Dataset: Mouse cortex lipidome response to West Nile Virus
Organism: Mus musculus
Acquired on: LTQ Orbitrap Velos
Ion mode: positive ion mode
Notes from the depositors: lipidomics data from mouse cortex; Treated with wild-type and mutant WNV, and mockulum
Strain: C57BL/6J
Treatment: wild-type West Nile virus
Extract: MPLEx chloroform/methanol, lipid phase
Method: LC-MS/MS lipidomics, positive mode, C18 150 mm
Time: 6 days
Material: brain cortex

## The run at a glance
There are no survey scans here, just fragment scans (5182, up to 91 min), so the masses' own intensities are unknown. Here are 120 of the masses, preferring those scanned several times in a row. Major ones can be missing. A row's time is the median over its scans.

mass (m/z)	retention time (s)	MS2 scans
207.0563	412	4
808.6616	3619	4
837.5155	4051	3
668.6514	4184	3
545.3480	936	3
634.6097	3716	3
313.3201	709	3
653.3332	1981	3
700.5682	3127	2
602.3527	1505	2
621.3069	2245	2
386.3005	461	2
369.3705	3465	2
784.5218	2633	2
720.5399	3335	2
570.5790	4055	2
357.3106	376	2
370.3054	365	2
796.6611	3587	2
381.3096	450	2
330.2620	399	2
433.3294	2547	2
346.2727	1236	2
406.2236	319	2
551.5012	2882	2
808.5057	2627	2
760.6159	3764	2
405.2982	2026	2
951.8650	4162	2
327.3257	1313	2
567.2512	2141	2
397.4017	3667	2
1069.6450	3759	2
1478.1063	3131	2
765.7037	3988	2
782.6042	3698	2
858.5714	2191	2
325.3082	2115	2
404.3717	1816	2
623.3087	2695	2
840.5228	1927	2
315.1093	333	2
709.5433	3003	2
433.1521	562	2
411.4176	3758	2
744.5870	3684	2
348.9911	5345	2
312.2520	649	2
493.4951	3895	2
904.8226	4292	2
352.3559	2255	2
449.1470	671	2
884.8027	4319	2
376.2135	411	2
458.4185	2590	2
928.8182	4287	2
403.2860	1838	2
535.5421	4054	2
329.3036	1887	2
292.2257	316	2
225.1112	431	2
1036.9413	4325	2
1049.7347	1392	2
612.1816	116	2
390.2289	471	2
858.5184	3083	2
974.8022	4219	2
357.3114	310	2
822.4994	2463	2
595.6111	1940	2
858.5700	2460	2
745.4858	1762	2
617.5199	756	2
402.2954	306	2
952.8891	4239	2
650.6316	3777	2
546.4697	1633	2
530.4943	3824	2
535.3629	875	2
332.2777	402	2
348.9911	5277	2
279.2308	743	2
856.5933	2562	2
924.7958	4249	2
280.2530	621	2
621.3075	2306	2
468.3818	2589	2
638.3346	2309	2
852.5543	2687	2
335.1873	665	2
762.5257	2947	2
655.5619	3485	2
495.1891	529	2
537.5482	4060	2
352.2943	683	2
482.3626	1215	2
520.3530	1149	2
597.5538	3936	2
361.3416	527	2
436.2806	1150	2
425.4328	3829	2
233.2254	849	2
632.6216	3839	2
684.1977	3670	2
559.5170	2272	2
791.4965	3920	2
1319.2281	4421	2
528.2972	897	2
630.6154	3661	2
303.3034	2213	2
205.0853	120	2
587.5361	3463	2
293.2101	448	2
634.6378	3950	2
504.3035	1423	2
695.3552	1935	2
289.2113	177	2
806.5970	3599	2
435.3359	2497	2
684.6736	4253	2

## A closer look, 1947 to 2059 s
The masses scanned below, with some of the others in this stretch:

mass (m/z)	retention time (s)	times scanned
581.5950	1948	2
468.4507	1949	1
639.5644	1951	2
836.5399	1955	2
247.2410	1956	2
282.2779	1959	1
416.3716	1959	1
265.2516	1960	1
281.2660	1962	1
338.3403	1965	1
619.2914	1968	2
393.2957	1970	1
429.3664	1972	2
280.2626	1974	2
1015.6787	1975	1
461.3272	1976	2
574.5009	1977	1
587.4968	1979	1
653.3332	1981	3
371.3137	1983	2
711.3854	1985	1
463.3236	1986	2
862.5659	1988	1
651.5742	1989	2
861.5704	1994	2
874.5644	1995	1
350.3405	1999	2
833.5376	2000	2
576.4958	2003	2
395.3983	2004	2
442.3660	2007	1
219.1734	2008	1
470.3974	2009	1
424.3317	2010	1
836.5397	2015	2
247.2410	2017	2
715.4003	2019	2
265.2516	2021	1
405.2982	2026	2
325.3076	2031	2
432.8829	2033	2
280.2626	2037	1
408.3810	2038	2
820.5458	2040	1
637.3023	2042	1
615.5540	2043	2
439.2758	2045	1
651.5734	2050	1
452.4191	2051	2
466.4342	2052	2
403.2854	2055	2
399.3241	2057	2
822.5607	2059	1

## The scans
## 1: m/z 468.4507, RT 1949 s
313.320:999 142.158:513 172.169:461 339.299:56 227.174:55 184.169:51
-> Tentative composition C28H58N3O2+. Class: Carboxylic acids and derivatives.
Assigned peaks: 142.158 C9H20N+; 172.169 C10H22NO+; 184.169 C11H22NO+; 227.174 C12H23N2O2+; 313.320 C19H41N2O+; 339.299 C20H39N2O2+

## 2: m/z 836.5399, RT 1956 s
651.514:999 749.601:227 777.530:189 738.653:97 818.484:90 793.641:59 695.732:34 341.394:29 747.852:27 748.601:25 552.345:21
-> C46H79NO10P+; most likely C46H78NO10P as [M+H]+. No structure assigned. Class: Glycerophospholipids. This scan alone may not settle the call.
Assigned peaks: 777.530 C44H76NO8P+•

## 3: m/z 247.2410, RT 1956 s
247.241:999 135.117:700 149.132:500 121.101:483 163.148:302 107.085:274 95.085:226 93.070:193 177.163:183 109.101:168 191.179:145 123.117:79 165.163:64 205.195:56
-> The ion is C18H31+.
Assigned peaks: 93.070 C7H9+; 95.085 C7H11+; 107.085 C8H11+; 109.101 C8H13+; 121.101 C9H13+; 123.117 C9H15+; 135.117 C10H15+; 149.132 C11H17+ loss of C7H14; 163.148 C12H19+ loss of C6H12; 165.163 C12H21+ loss of C6H10; 177.163 C13H21+ loss of C5H10; 191.179 C14H23+ loss of C4H8; 205.195 C15H25+ loss of C3H6; 247.241 precursor

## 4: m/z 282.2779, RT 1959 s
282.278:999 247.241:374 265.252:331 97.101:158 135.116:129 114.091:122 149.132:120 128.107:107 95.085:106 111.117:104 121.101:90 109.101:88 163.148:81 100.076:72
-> A weak lead: FA 18:1 amide, C18H35NO, [M+H]+.
Assigned peaks: 95.085 C7H11+; 97.101 C7H13+; 100.076 C5H10NO+; 109.101 C8H13+; 111.117 C8H15+; 114.091 C6H12NO+; 121.101 C9H13+; 128.107 C7H14NO+; 135.116 C10H15+; 149.132 C11H17+; 247.241 C18H31+ loss of H2O + NH3; 265.252 C18H33O+ loss of NH3; 282.278 precursor

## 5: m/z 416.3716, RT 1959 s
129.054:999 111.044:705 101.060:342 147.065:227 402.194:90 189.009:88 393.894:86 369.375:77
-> C24H50NO4+; most likely C24H46O4 as [M+NH4]+. No structure assigned.
Candidates for C24H46O4 [M+NH4]+, with the chance of each: 0.10 bis(7-methyloctyl) hexanedioate, CC(C)CCCCCCOC(=O)CCCCC(=O)OCCCCCCC(C)C; 0.04 dinonyl hexanedioate, CCCCCCCCCOC(=O)CCCCC(=O)OCCCCCCCCC; 0.86 not listed
Assigned peaks: 101.060 C5H9O2+; 111.044 C6H7O2+; 129.054 C6H9O3+; 147.065 C6H11O4+

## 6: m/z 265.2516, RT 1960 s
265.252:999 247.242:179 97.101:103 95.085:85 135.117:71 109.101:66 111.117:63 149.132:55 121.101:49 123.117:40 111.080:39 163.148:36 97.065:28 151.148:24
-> The ion is C18H33O+. Class: Fatty Acyls.
Assigned peaks: 95.085 C7H11+; 97.065 C6H9O+; 97.101 C7H13+; 109.101 C8H13+; 111.080 C7H11O+; 111.117 C8H15+; 121.101 C9H13+; 123.117 C9H15+; 135.117 C10H15+; 149.132 C11H17+; 151.148 C11H19+; 163.148 C12H19+; 247.242 C18H31+ loss of H2O; 265.252 precursor

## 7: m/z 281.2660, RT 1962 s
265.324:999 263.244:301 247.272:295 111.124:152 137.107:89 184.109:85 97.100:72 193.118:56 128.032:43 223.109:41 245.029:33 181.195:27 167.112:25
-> Tentative composition C18H34NO+. What was isolated is the M+1 isotope of that ion.

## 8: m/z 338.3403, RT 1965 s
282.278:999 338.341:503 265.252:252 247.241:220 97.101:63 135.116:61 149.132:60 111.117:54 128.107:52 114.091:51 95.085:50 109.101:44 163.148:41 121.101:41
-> C22H44NO+; most likely C22H43NO as [M+H]+. No structure assigned.
Candidates for C22H43NO [M+H]+, with the chance of each: 0.12 N-tert-butyloctadec-9-enamide, CCCCCCCCC=CCCCCCCCC(=O)NC(C)(C)C; 0.88 not listed
Assigned peaks: 95.085 C7H11+; 97.101 C7H13+; 109.101 C8H13+; 111.117 C8H15+; 114.091 C6H12NO+; 121.101 C9H13+; 128.107 C7H14NO+; 135.116 C10H15+; 149.132 C11H17+; 163.148 C12H19+; 265.252 C18H33O+ loss of C4H11N; 282.278 C18H36NO+ loss of C4H8; 338.341 precursor

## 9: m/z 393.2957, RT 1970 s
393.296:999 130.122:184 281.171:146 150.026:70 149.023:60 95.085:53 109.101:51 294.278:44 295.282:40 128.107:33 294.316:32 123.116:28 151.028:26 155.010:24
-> Tentative composition C22H42NaO4+.

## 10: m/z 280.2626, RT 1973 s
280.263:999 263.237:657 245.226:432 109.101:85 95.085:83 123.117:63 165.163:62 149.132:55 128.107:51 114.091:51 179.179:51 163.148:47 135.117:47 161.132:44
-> The ion is C18H34NO+. Class: Fatty Acyls.
Assigned peaks: 95.085 C7H11+; 109.101 C8H13+; 114.091 C6H12NO+; 123.117 C9H15+; 128.107 C7H14NO+; 135.117 C10H15+; 149.132 C11H17+; 163.148 C12H19+; 165.163 C12H21+; 179.179 C13H23+; 245.226 C18H29+ loss of H2O + NH3; 263.237 C18H31O+ loss of NH3; 280.263 precursor

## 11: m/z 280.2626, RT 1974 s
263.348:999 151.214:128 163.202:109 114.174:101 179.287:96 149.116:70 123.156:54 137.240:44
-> Tentative composition C18H34NO+. Some main peaks are unassigned, so the spectrum may be mixed.

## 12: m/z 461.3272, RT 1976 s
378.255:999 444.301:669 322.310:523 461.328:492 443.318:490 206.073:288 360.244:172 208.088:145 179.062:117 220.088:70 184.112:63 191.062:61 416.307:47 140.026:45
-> Losses from the precursor: NH3 to 444.301, H2O to 443.318. Tentative formulas, best first: C28H46ClN2O+ 0.55. Top candidate: [M+H]+ of C28H45ClN2O. Under C28H46ClN2O+: assigned ions: 444.301 C28H43ClNO+, 443.318 C28H44ClN2+, 416.307 C27H43ClN+, 378.255 C23H37ClNO+, 360.244 C23H35ClN+, 322.310 C21H40NO+, 220.088 C13H15ClN+, 208.088 C12H15ClN+, 206.073 C12H13ClN+, 191.062 C12H12Cl+, 184.112 C13H14N+, 179.062 C11H12Cl+, 140.026 C7H7ClN+. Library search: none.

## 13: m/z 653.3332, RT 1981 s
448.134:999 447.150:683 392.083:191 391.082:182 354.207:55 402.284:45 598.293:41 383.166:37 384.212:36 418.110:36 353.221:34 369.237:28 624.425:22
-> Formula C36H41FN8O3 ([M+H]+), rings plus double bonds: 20. No structure assigned.
Assigned peaks: 447.150 C29H20FN2O2+; 448.134 C29H19FNO3+; 598.293 C33H37FN7O3+ loss of C3H5N

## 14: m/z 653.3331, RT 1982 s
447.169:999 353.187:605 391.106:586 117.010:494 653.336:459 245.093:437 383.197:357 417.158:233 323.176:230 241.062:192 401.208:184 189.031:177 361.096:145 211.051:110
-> Tentative composition C34H55O8P2+.
Assigned peaks: 189.031 C7H10O4P+; 211.051 C10H12O3P+; 241.062 C11H14O4P+; 245.093 C11H18O4P+; 323.176 C18H28O3P+; 353.187 C19H30O4P+; 361.096 C15H23O6P2+; 383.197 C20H32O5P+; 391.106 C16H25O7P2+; 417.158 C19H31O6P2+; 447.169 C20H33O7P2+; 653.336 precursor

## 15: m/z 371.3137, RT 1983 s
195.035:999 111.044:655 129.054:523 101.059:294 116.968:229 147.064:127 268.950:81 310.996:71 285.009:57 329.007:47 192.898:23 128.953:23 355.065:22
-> The ion is C22H43O4+. Class: Fatty Acyls.
Assigned peaks: 101.059 C5H9O2+; 111.044 C6H7O2+; 129.054 C6H9O3+; 147.064 C6H11O4+

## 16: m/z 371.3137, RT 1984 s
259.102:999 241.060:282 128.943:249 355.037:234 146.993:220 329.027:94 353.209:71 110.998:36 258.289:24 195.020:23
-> The ion is C22H43O4+. This scan alone may not settle the call. Some main peaks are unassigned, so the spectrum may be mixed.

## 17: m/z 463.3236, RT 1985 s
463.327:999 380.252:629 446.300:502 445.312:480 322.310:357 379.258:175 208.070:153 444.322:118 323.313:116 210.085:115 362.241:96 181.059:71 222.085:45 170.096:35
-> Losses from the precursor: NH3 to 446.300. Tentative formulas, best first: C23H44N4NaO4+ 0.56. Top candidate: [M+Na]+ of C23H44N4O4. Under C23H44N4NaO4+: fragment formulas: 446.300 C23H41N3NaO4+, 445.312 C23H42N4NaO3+, 379.258 C21H35N2O4+, 322.310 C21H40NO+, 222.085 C8H13N3NaO3+, 210.085 C7H13N3NaO3+, 208.070 C7H11N3NaO3+, 181.059 C6H10N2NaO3+, 170.096 C12H12N+. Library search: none.

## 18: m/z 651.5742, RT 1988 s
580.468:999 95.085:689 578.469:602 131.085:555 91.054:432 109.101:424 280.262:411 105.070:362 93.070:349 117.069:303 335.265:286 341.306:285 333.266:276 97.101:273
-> Fragments with one fitting formula: 131.085 C10H11+, 117.069 C9H9+, 109.101 C8H13+, 105.070 C8H9+, 97.101 C7H13+, 95.085 C7H11+, 93.070 C7H9+, 91.054 C7H7+. No confident formula. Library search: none.

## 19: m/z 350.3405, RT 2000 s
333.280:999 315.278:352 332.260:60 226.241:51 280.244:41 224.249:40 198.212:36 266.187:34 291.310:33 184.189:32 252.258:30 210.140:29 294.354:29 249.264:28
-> The ion is C23H44NO+. This scan alone may not settle the call. Some main peaks are unassigned, so the spectrum may be mixed.

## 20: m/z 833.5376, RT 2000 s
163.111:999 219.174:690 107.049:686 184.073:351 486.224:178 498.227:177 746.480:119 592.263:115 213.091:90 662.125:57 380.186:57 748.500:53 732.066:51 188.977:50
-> Fragments with one fitting formula: 163.111 C11H15O+, 107.049 C7H7O+. No confident formula. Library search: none.

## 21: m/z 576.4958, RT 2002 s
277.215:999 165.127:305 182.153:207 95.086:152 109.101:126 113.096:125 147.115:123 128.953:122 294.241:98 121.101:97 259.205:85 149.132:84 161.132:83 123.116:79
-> The ion is C36H66NO4+.
Assigned peaks: 95.086 C7H11+; 109.101 C8H13+; 113.096 C7H13O+; 121.101 C9H13+; 123.116 C9H15+; 149.132 C11H17+; 161.132 C12H17+; 165.127 C11H17O+; 182.153 C11H20NO+; 259.205 C18H27O+; 277.215 C18H29O2+

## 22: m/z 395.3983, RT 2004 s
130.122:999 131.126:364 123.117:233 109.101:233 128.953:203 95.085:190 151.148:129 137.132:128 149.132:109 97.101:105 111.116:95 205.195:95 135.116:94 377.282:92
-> Fragments with one fitting formula: 151.148 C11H19+, 149.132 C11H17+, 137.132 C10H17+, 135.116 C10H15+, 130.122 C7H16NO+, 123.117 C9H15+, 111.116 C8H15+, 109.101 C8H13+, 97.101 C7H13+, 95.085 C7H11+. No confident formula. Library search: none.

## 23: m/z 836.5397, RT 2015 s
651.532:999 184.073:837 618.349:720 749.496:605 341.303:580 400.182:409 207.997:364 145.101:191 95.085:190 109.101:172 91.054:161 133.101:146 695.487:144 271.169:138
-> phosphatidylserine; PS 40:6; C46H78NO10P; [M+H]+.
Assigned peaks: 91.054 C7H7+; 95.085 C7H11+; 109.101 C8H13+; 133.101 C10H13+; 145.101 C11H13+; 271.169 C18H23O2+; 341.303 C21H41O3+; 618.349 C31H55O10P+•

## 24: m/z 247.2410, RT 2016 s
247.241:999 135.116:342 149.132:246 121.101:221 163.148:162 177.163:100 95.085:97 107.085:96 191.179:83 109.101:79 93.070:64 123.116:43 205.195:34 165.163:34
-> The ion is C18H31+.
Assigned peaks: 93.070 C7H9+; 95.085 C7H11+; 107.085 C8H11+; 109.101 C8H13+; 121.101 C9H13+; 123.116 C9H15+; 135.116 C10H15+; 149.132 C11H17+ loss of C7H14; 163.148 C12H19+ loss of C6H12; 165.163 C12H21+ loss of C6H10; 177.163 C13H21+ loss of C5H10; 191.179 C14H23+ loss of C4H8; 205.195 C15H25+ loss of C3H6; 247.241 precursor

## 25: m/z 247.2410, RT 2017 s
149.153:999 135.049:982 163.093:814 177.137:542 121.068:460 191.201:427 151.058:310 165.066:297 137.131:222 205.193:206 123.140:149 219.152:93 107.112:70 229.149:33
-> The ion is C18H31+. This scan alone may not settle the call. Some main peaks are unassigned, so the spectrum may be mixed.

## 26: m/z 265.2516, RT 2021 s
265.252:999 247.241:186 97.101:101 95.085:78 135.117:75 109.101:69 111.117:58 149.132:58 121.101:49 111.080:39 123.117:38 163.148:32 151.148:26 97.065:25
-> The ion is C18H33O+. Class: Fatty Acyls.
Assigned peaks: 95.085 C7H11+; 97.065 C6H9O+; 97.101 C7H13+; 109.101 C8H13+; 111.080 C7H11O+; 111.117 C8H15+; 121.101 C9H13+; 123.117 C9H15+; 135.117 C10H15+; 149.132 C11H17+; 151.148 C11H19+; 163.148 C12H19+; 247.241 C18H31+ loss of H2O; 265.252 precursor

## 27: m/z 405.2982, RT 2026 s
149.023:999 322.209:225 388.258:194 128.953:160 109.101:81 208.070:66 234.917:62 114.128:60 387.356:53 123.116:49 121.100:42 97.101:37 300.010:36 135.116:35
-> Tentative composition C25H41O4+.
Assigned peaks: 109.101 C8H13+; 121.100 C9H13+; 123.116 C9H15+; 149.023 C8H5O3+

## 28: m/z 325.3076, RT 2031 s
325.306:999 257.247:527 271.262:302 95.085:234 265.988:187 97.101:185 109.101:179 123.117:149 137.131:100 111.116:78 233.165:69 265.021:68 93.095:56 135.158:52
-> Tentative composition C21H41O2+.
Assigned peaks: 95.085 C7H11+; 97.101 C7H13+; 109.101 C8H13+; 111.116 C8H15+; 123.117 C9H15+; 137.131 C10H17+; 257.247 C16H33O2+ loss of C5H8; 271.262 C17H35O2+ loss of C4H6; 325.306 precursor

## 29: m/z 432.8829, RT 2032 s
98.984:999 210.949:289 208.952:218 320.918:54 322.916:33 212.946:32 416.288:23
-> Reads as inorganic or metal-containing ion.

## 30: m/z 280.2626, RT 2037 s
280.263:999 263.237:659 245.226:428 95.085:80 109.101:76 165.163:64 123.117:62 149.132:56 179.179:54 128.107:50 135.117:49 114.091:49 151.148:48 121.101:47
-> The ion is C18H34NO+. Class: Fatty Acyls.
Assigned peaks: 95.085 C7H11+; 109.101 C8H13+; 114.091 C6H12NO+; 121.101 C9H13+; 123.117 C9H15+; 128.107 C7H14NO+; 135.117 C10H15+; 149.132 C11H17+; 151.148 C11H19+; 165.163 C12H21+; 179.179 C13H23+; 245.226 C18H29+ loss of H2O + NH3; 263.237 C18H31O+ loss of NH3; 280.263 precursor

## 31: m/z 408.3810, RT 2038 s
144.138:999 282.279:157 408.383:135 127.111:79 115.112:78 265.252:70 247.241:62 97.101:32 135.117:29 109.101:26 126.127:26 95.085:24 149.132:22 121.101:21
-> The ion is C26H50NO2+.
Assigned peaks: 115.112 C7H15O+; 127.111 C8H15O+; 144.138 C8H18NO+; 247.241 C18H31+; 265.252 C18H33O+; 282.279 C18H36NO+; 408.383 precursor

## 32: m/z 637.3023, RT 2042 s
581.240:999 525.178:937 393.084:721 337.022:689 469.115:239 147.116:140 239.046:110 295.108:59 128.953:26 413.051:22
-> Tentative composition C33H51O8P2+.
Candidates for C33H50O8P2 [M+H]+, with the chance of each: 0.28 CC(C)(C)c1ccc(OP2(=O)OCC3(CO2)COP(=O)(Oc2ccc(C(C)(C)C)cc2C(C)(C)C)OC3)c(C(C)(C)C)c1; 0.72 not listed
Assigned peaks: 147.116 C11H15+; 239.046 C11H12O4P+; 295.108 C15H20O4P+; 337.022 C11H15O8P2+; 393.084 C15H23O8P2+; 469.115 C21H27O8P2+; 525.178 C25H35O8P2+; 581.240 C29H43O8P2+ loss of C4H8

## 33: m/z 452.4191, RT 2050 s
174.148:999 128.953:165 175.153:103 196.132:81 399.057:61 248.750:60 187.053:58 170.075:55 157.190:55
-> Tentative formulas, best first: C27H54N3O2+ 0.10. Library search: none.

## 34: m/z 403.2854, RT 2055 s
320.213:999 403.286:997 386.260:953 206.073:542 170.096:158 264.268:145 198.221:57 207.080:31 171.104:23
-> Losses from the precursor: NH3 to 386.260. Tentative formulas, best first: C25H40ClN2+ 0.53. Top candidate: [M+H]+ of C25H39ClN2. Under C25H40ClN2+: fragments: 386.260 C25H37ClN+, 320.213 C20H31ClN+, 264.268 C18H34N+, 206.073 C12H13ClN+, 198.221 C13H28N+, 170.096 C12H12N+. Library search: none.

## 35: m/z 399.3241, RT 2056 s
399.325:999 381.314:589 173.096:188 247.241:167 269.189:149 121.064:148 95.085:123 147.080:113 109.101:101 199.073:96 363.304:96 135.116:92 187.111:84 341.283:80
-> Tentative composition C27H43O2+. Class: Steroids and steroid derivatives.
Assigned peaks: 95.085 C7H11+; 109.101 C8H13+; 121.064 C8H9O+; 135.116 C10H15+; 147.080 C10H11O+; 173.096 C12H13O+; 187.111 C13H15O+; 247.241 C18H31+; 269.189 C19H25O+; 341.283 C24H37O+ loss of C3H6O; 363.304 C27H39+ loss of 2 H2O; 381.314 C27H41O+ loss of H2O; 399.325 precursor

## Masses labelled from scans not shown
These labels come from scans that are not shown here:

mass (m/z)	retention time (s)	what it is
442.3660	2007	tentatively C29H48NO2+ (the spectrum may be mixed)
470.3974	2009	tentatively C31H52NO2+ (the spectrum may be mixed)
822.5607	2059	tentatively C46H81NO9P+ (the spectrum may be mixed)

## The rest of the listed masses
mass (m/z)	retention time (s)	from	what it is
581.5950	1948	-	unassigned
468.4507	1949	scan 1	tentatively C28H58N3O2+
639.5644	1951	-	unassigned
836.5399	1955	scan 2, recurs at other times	probably C46H78NO10P [M+H]+ (perhaps background, or a peak's tail)
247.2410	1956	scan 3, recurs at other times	C18H31+ (perhaps background, or a peak's tail)
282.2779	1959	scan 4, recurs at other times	tentatively FA 18:1 amide, C18H35NO [M+H]+, usually a lab contaminant (perhaps background, or a peak's tail)
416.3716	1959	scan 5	probably C24H46O4 [M+NH4]+
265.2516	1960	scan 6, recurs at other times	C18H33O+ (perhaps background, or a peak's tail)
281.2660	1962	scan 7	perhaps an isotope peak of C18H34NO+
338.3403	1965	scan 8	probably C22H43NO [M+H]+
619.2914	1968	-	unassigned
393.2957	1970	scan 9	tentatively C22H42NaO4+
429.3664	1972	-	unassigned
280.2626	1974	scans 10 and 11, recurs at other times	C18H34NO+ (perhaps background, or a peak's tail)
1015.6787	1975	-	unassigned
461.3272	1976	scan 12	unassigned
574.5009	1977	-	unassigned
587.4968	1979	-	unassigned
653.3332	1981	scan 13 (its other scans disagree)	probably C36H41FN8O3 [M+H]+
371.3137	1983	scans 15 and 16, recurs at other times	C22H43O4+ (perhaps background, or a peak's tail)
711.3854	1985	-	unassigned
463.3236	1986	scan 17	unassigned
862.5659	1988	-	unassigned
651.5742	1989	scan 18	unassigned
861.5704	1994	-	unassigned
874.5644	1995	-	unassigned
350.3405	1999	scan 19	probably C23H44NO+ (the spectrum may be mixed)
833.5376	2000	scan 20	unassigned
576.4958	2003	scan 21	C36H66NO4+
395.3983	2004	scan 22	unassigned
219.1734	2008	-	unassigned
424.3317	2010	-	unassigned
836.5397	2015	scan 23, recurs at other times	PS 40:6, C46H78NO10P [M+H]+ (perhaps background, or a peak's tail)
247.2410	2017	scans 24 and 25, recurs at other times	C18H31+ (perhaps background, or a peak's tail)
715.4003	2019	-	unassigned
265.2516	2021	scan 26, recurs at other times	C18H33O+ (perhaps background, or a peak's tail)
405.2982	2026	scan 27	tentatively C25H41O4+
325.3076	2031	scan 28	tentatively C21H41O2+
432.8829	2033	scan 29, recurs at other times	probably an inorganic or metal-containing ion (perhaps background, or a peak's tail)
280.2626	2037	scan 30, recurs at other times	C18H34NO+ (perhaps background, or a peak's tail)
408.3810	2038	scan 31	C26H50NO2+
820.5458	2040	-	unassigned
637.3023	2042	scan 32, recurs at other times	tentatively C33H51O8P2+ (perhaps background, or a peak's tail)
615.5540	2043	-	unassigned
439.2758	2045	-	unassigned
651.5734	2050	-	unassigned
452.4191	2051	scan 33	unassigned
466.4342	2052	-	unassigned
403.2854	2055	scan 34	unassigned
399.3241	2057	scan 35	tentatively C27H43O2+